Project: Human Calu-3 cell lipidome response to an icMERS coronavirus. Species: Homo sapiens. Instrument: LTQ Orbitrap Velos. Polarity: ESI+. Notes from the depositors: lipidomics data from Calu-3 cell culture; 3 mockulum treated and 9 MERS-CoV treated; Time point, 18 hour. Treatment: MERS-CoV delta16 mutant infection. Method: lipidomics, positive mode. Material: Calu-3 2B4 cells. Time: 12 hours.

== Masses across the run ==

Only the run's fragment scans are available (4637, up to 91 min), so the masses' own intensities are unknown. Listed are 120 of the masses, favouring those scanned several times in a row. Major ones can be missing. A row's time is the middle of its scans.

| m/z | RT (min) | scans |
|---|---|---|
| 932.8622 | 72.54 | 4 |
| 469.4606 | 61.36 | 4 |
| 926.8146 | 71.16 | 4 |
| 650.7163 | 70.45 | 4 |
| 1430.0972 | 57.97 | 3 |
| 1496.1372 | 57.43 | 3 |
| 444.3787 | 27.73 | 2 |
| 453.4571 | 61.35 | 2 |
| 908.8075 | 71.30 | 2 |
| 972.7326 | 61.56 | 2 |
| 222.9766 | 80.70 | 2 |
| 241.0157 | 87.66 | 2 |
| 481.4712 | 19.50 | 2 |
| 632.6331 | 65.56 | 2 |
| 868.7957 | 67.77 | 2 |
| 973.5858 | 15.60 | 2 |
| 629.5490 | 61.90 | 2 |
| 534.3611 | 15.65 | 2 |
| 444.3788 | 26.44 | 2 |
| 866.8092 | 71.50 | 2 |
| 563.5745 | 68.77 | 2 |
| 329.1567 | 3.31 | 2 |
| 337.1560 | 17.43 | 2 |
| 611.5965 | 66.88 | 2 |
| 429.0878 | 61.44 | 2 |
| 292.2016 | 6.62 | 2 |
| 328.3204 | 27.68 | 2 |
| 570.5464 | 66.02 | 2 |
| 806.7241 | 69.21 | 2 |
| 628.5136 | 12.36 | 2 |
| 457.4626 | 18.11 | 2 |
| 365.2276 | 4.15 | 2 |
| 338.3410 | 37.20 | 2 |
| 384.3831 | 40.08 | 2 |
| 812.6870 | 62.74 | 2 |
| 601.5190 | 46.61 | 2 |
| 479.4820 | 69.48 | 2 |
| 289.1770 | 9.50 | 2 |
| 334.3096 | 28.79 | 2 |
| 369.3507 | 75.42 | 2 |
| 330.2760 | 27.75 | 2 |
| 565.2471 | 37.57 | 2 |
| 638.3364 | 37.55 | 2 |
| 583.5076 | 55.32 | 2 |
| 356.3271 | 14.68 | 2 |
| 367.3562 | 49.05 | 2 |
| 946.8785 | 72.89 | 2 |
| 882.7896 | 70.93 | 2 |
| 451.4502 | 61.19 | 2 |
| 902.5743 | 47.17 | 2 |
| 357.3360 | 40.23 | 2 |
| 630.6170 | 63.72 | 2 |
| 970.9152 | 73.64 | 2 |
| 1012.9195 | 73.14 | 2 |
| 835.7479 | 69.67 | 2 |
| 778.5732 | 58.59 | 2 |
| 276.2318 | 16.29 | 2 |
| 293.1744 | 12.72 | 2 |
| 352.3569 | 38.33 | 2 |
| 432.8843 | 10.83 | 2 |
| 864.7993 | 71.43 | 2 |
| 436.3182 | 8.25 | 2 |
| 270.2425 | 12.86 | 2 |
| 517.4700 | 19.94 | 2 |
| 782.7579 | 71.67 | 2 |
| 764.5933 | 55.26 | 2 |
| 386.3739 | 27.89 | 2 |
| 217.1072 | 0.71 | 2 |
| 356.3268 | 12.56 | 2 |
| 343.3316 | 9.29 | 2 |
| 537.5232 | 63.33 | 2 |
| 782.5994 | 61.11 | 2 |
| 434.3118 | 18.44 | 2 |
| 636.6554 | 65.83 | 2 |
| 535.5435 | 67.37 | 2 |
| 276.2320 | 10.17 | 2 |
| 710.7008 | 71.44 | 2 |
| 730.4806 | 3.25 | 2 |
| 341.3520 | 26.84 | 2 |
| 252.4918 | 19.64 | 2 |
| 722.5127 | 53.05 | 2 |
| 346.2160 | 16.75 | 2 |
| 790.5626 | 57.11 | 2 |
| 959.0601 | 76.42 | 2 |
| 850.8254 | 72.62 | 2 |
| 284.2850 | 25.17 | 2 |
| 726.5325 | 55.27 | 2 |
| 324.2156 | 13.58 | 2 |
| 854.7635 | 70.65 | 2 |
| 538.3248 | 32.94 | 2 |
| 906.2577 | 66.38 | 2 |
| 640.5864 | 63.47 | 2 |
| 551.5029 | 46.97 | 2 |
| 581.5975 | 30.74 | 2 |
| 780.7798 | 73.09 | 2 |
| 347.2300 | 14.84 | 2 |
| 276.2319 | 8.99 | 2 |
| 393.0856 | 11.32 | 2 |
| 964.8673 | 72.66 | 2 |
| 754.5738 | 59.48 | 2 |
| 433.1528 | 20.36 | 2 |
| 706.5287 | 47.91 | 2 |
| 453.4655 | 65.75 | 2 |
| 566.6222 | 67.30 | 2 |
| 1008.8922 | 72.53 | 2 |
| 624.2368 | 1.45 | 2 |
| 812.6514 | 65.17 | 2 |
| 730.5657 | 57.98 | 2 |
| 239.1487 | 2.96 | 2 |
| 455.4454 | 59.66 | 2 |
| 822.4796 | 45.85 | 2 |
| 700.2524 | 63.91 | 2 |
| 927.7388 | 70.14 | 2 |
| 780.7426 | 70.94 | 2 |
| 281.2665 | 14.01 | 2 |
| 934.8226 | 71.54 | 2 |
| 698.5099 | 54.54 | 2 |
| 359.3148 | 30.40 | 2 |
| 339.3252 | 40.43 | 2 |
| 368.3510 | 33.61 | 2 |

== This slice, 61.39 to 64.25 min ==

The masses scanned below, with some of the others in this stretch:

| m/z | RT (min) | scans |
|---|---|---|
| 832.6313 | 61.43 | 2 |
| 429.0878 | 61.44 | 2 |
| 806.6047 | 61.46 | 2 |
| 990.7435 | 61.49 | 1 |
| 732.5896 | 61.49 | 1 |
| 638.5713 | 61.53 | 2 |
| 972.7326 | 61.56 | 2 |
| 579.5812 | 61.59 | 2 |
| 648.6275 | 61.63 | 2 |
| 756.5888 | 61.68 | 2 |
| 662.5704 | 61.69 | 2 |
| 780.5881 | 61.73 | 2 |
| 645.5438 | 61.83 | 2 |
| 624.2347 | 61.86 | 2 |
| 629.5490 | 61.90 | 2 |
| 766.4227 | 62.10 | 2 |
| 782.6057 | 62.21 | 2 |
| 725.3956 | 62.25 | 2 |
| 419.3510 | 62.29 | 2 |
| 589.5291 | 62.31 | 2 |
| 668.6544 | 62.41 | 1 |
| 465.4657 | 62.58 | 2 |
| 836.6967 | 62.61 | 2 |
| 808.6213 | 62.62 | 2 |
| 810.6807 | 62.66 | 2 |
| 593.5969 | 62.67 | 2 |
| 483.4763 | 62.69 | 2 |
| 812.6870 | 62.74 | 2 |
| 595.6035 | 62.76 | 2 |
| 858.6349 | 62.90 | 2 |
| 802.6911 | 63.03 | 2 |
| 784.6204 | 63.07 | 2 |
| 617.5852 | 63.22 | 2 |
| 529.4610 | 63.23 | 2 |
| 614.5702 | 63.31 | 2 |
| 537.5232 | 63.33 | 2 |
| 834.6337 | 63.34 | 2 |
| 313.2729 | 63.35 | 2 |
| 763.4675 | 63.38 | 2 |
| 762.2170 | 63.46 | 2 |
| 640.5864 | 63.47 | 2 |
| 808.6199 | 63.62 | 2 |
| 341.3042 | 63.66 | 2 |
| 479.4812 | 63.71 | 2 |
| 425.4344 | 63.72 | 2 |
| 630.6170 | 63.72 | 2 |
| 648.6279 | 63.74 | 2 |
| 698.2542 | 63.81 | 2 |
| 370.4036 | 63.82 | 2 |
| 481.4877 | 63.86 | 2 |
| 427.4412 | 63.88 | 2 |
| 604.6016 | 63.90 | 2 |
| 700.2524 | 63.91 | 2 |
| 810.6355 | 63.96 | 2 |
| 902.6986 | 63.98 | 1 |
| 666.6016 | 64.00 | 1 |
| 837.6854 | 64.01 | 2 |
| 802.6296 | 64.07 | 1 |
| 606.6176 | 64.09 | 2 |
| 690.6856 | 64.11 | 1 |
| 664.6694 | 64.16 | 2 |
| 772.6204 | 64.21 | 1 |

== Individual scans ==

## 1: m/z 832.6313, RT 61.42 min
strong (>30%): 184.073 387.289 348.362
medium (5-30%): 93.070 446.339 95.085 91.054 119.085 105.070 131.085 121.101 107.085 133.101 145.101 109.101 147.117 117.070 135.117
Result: By mass alone: 147.117 C11H15+, 145.101 C11H13+, 135.117 C10H15+, 133.101 C10H13+, 131.085 C10H11+, 121.101 C9H13+, 119.085 C9H11+, 117.070 C9H9+, 109.101 C8H13+, 107.085 C8H11+, 105.070 C8H9+, 95.085 C7H11+, 93.070 C7H9+, 91.054 C7H7+. Commonly read as 91.054 (benzyl or tropylium), though other structures fit. Formula: undetermined. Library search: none.

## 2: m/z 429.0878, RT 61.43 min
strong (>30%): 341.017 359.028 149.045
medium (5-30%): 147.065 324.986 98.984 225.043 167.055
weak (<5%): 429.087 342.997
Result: Likely siloxane background ion.

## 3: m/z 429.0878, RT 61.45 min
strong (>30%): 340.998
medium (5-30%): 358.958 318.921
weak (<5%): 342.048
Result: Likely siloxane background ion. A better scan would help confirm this.

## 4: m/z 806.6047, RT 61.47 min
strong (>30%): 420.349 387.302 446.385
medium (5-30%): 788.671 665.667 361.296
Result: Tentatively the lipid PE 42:4 (C47H86NO8P, [M+H-H2O]+). A better scan would help confirm this.
Peak formulas, by exact mass:
420.349 = C26H46NO3+
387.302 = C22H44O3P+

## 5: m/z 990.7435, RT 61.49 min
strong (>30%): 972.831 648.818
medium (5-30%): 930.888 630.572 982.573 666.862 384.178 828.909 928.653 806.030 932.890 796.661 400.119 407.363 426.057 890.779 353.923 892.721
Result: Best ion formula, uncertain: C54H104NO14+. Another ion of the same compound would help confirm this.

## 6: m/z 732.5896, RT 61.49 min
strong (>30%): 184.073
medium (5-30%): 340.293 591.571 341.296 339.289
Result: Best ion formula, uncertain: C41H83NO7P+. Likely class: Glycerophospholipids.
Peak formulas, by exact mass:
591.571 = C39H75O3+
339.289 = C21H39O3+
184.073 = C5H15NO4P+

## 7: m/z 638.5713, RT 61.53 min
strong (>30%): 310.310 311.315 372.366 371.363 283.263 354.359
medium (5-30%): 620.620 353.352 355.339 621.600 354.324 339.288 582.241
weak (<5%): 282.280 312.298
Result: Best ion formula, uncertain: C39H76NO5+.

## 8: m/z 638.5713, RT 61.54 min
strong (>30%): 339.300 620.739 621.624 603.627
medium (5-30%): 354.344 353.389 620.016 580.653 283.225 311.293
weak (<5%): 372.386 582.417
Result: The ion is C39H76NO5+. Some main peaks are unassigned, so the spectrum may be mixed.

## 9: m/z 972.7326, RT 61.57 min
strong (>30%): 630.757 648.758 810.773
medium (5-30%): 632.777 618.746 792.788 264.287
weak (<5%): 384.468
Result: The ion is C54H102NO13+. A better scan would help confirm this.

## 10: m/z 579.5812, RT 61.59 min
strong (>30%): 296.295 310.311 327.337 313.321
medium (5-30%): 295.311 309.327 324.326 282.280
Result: [M+H]+ of C37H74N2O2; probably N-[2-(heptadecanoylamino)ethyl]octadecanamide, CCCCCCCCCCCCCCCCCC(=O)NCCNC(=O)CCCCCCCCCCCCCCCC or a near isomer. Likely class: Fatty Acyls.
Peak formulas, by exact mass:
327.337 = C20H43N2O+
324.326 = C21H42NO+
313.321 = C19H41N2O+
310.311 = C20H40NO+
309.327 = C20H41N2+
296.295 = C19H38NO+
295.311 = C19H39N2+
282.280 = C18H36NO+

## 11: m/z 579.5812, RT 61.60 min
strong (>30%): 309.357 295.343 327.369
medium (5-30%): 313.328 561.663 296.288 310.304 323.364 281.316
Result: The ion is C37H75N2O2+. A better scan would help confirm this. Some main peaks are unassigned, so the spectrum may be mixed.

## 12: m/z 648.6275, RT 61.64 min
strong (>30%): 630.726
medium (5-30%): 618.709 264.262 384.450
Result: The ion is C42H82NO3+. A better scan would help confirm this. Some main peaks are unassigned, so the spectrum may be mixed.

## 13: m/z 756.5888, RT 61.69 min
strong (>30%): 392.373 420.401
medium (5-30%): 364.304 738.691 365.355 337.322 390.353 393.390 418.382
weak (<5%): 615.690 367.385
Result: The ion is C43H83NO7P+. A better scan would help confirm this. Some main peaks are unassigned, so the spectrum may be mixed.

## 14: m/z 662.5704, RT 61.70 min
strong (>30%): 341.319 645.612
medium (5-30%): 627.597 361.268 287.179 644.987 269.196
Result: Best ion formula, uncertain: C41H76NO5+.

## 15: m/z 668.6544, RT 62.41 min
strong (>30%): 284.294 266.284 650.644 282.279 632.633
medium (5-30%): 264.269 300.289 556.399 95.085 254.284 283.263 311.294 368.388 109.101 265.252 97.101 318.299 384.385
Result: Ion C42H86NO4+, likely [M+H]+ of C42H85NO4; structure open. Likely class: Sphingolipids.
Peak formulas, by exact mass:
650.644 = C42H84NO3+ loss of H2O
632.633 = C42H82NO2+ loss of 2 H2O
368.388 = C24H50NO+
311.294 = C20H39O2+
300.289 = C18H38NO2+
284.294 = C18H38NO+
283.263 = C18H35O2+
282.279 = C18H36NO+
266.284 = C18H36N+
265.252 = C18H33O+
264.269 = C18H34N+
254.284 = C17H36N+
109.101 = C8H13+
97.101 = C7H13+
95.085 = C7H11+

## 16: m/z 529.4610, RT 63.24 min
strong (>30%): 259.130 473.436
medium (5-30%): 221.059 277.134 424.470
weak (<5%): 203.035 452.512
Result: The ion is C35H61O3+. A better scan would help confirm this.

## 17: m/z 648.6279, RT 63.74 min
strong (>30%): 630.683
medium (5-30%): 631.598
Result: Likely inorganic or metal-containing ion.

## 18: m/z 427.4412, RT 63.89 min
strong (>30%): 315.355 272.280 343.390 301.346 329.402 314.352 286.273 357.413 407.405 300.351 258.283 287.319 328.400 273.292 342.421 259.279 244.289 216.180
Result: Formula: undetermined. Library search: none.

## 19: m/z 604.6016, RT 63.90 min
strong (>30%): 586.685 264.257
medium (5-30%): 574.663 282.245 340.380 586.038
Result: The ion is C40H78NO2+. A better scan would help confirm this. Some main peaks are unassigned, so the spectrum may be mixed.

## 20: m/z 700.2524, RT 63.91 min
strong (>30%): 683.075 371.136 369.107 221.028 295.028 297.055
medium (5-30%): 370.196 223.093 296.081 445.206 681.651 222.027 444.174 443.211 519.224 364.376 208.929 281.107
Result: Likely siloxane background ion. A better scan would help confirm this.

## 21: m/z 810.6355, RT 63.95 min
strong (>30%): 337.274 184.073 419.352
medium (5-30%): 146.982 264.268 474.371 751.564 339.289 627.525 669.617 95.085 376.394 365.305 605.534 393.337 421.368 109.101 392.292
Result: Best ion formula, uncertain: C47H89NO7P+.
Peak formulas, by exact mass:
751.564 = C44H80O7P+ loss of C3H9N
669.617 = C45H81O3+
474.371 = C26H53NO4P+
421.368 = C27H49O3+
419.352 = C27H47O3+
393.337 = C25H45O3+
392.292 = C20H43NO4P+
376.394 = C26H50N+
365.305 = C23H41O3+
339.289 = C21H39O3+
337.274 = C21H37O3+
264.268 = C18H34N+
184.073 = C5H15NO4P+
109.101 = C8H13+
95.085 = C7H11+

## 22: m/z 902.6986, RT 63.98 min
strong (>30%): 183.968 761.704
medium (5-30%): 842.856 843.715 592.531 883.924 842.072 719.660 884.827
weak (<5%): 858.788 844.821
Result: Likely the lipid PC O-44:4 (C52H98NO7P, [M+Na]+). Another ion of the same compound would help confirm this.

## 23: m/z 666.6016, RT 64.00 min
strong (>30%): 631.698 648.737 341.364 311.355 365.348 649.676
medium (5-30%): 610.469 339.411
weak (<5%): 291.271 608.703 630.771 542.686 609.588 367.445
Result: Best ion formula, uncertain: C41H80NO5+. Some main peaks are unassigned, so the spectrum may be mixed.

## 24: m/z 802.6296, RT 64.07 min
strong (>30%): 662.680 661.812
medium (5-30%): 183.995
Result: Best ion formula, uncertain: C45H89NO8P+.
Peak formulas, by exact mass:
662.680 = C44H88NO2+

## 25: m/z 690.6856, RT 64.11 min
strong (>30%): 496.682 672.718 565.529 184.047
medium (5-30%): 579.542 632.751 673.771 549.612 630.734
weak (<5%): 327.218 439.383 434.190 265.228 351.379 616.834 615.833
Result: Likely inorganic or metal-containing ion.

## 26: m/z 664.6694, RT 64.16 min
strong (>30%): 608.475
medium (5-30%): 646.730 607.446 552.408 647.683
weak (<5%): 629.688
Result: Likely inorganic or metal-containing ion. A better scan would help confirm this.

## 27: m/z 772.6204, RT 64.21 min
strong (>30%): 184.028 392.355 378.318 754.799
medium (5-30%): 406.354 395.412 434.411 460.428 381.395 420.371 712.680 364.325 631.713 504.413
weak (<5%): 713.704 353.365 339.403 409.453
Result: Tentatively the lipid PC 36:0 (C44H88NO8P, [M+H-H2O]+).

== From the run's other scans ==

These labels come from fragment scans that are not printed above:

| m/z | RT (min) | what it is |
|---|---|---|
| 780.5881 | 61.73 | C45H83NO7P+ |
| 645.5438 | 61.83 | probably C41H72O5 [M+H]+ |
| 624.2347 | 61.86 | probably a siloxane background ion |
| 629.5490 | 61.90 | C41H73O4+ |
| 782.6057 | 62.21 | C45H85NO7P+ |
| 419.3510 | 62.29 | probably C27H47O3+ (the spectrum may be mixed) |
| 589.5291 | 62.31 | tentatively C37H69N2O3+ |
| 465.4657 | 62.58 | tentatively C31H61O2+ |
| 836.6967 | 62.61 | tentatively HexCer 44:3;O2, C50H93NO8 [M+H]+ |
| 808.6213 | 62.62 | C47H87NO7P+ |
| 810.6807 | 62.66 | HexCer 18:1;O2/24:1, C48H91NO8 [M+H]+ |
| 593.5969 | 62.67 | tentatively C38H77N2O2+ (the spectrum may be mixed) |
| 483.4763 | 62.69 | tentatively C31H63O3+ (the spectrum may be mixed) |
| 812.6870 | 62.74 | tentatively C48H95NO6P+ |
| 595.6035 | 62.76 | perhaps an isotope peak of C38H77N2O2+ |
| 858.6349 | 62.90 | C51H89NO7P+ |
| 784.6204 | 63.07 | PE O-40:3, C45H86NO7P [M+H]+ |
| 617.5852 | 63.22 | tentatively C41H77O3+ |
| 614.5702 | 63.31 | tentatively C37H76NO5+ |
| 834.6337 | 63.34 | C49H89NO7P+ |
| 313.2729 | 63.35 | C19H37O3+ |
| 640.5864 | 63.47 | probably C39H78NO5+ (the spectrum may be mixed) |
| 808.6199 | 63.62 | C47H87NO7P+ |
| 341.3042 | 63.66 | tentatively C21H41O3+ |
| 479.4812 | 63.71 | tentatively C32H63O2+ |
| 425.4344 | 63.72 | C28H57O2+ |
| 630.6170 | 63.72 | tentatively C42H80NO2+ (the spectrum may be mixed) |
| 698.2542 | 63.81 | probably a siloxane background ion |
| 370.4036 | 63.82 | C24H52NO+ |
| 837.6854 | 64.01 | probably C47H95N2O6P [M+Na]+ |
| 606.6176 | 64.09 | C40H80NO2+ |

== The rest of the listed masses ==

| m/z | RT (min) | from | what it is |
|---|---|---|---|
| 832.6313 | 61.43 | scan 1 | unassigned |
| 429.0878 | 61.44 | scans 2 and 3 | probably a siloxane background ion |
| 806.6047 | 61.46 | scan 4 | tentatively PE 42:4, C47H86NO8P [M+H-H2O]+ |
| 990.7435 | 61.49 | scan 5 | tentatively C54H104NO14+ |
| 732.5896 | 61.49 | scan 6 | tentatively C41H83NO7P+ |
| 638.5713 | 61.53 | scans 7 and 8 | tentatively C39H76NO5+ |
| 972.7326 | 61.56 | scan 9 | probably C54H102NO13+ |
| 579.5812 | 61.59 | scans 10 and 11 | likely N-[2-(heptadecanoylamino)ethyl]octadecanamide or an isomer, C37H74N2O2 [M+H]+, usually a lab contaminant |
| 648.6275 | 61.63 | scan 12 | probably C42H82NO3+ (the spectrum may be mixed) |
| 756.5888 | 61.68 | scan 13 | probably C43H83NO7P+ (the spectrum may be mixed) |
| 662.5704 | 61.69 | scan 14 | tentatively C41H76NO5+ |
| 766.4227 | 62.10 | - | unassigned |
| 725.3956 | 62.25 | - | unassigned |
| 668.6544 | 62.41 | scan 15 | probably C42H85NO4 [M+H]+ |
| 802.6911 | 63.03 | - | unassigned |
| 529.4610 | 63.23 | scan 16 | probably C35H61O3+ |
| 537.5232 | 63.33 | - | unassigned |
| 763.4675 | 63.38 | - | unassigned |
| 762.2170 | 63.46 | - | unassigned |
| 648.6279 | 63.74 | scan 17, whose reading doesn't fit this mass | unassigned |
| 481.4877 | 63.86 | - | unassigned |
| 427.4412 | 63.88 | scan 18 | unassigned |
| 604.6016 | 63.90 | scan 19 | probably C40H78NO2+ (the spectrum may be mixed) |
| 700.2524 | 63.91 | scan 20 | probably a siloxane background ion |
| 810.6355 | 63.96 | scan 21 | tentatively C47H89NO7P+ |
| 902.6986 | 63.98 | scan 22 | likely PC O-44:4, C52H98NO7P [M+Na]+ |
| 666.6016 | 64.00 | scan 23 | tentatively C41H80NO5+ (the spectrum may be mixed) |
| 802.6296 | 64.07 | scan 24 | tentatively C45H89NO8P+ |
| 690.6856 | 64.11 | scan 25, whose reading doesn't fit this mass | unassigned |
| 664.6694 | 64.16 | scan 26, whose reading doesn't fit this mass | unassigned |
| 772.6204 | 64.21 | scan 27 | tentatively PC 36:0, C44H88NO8P [M+H-H2O]+ |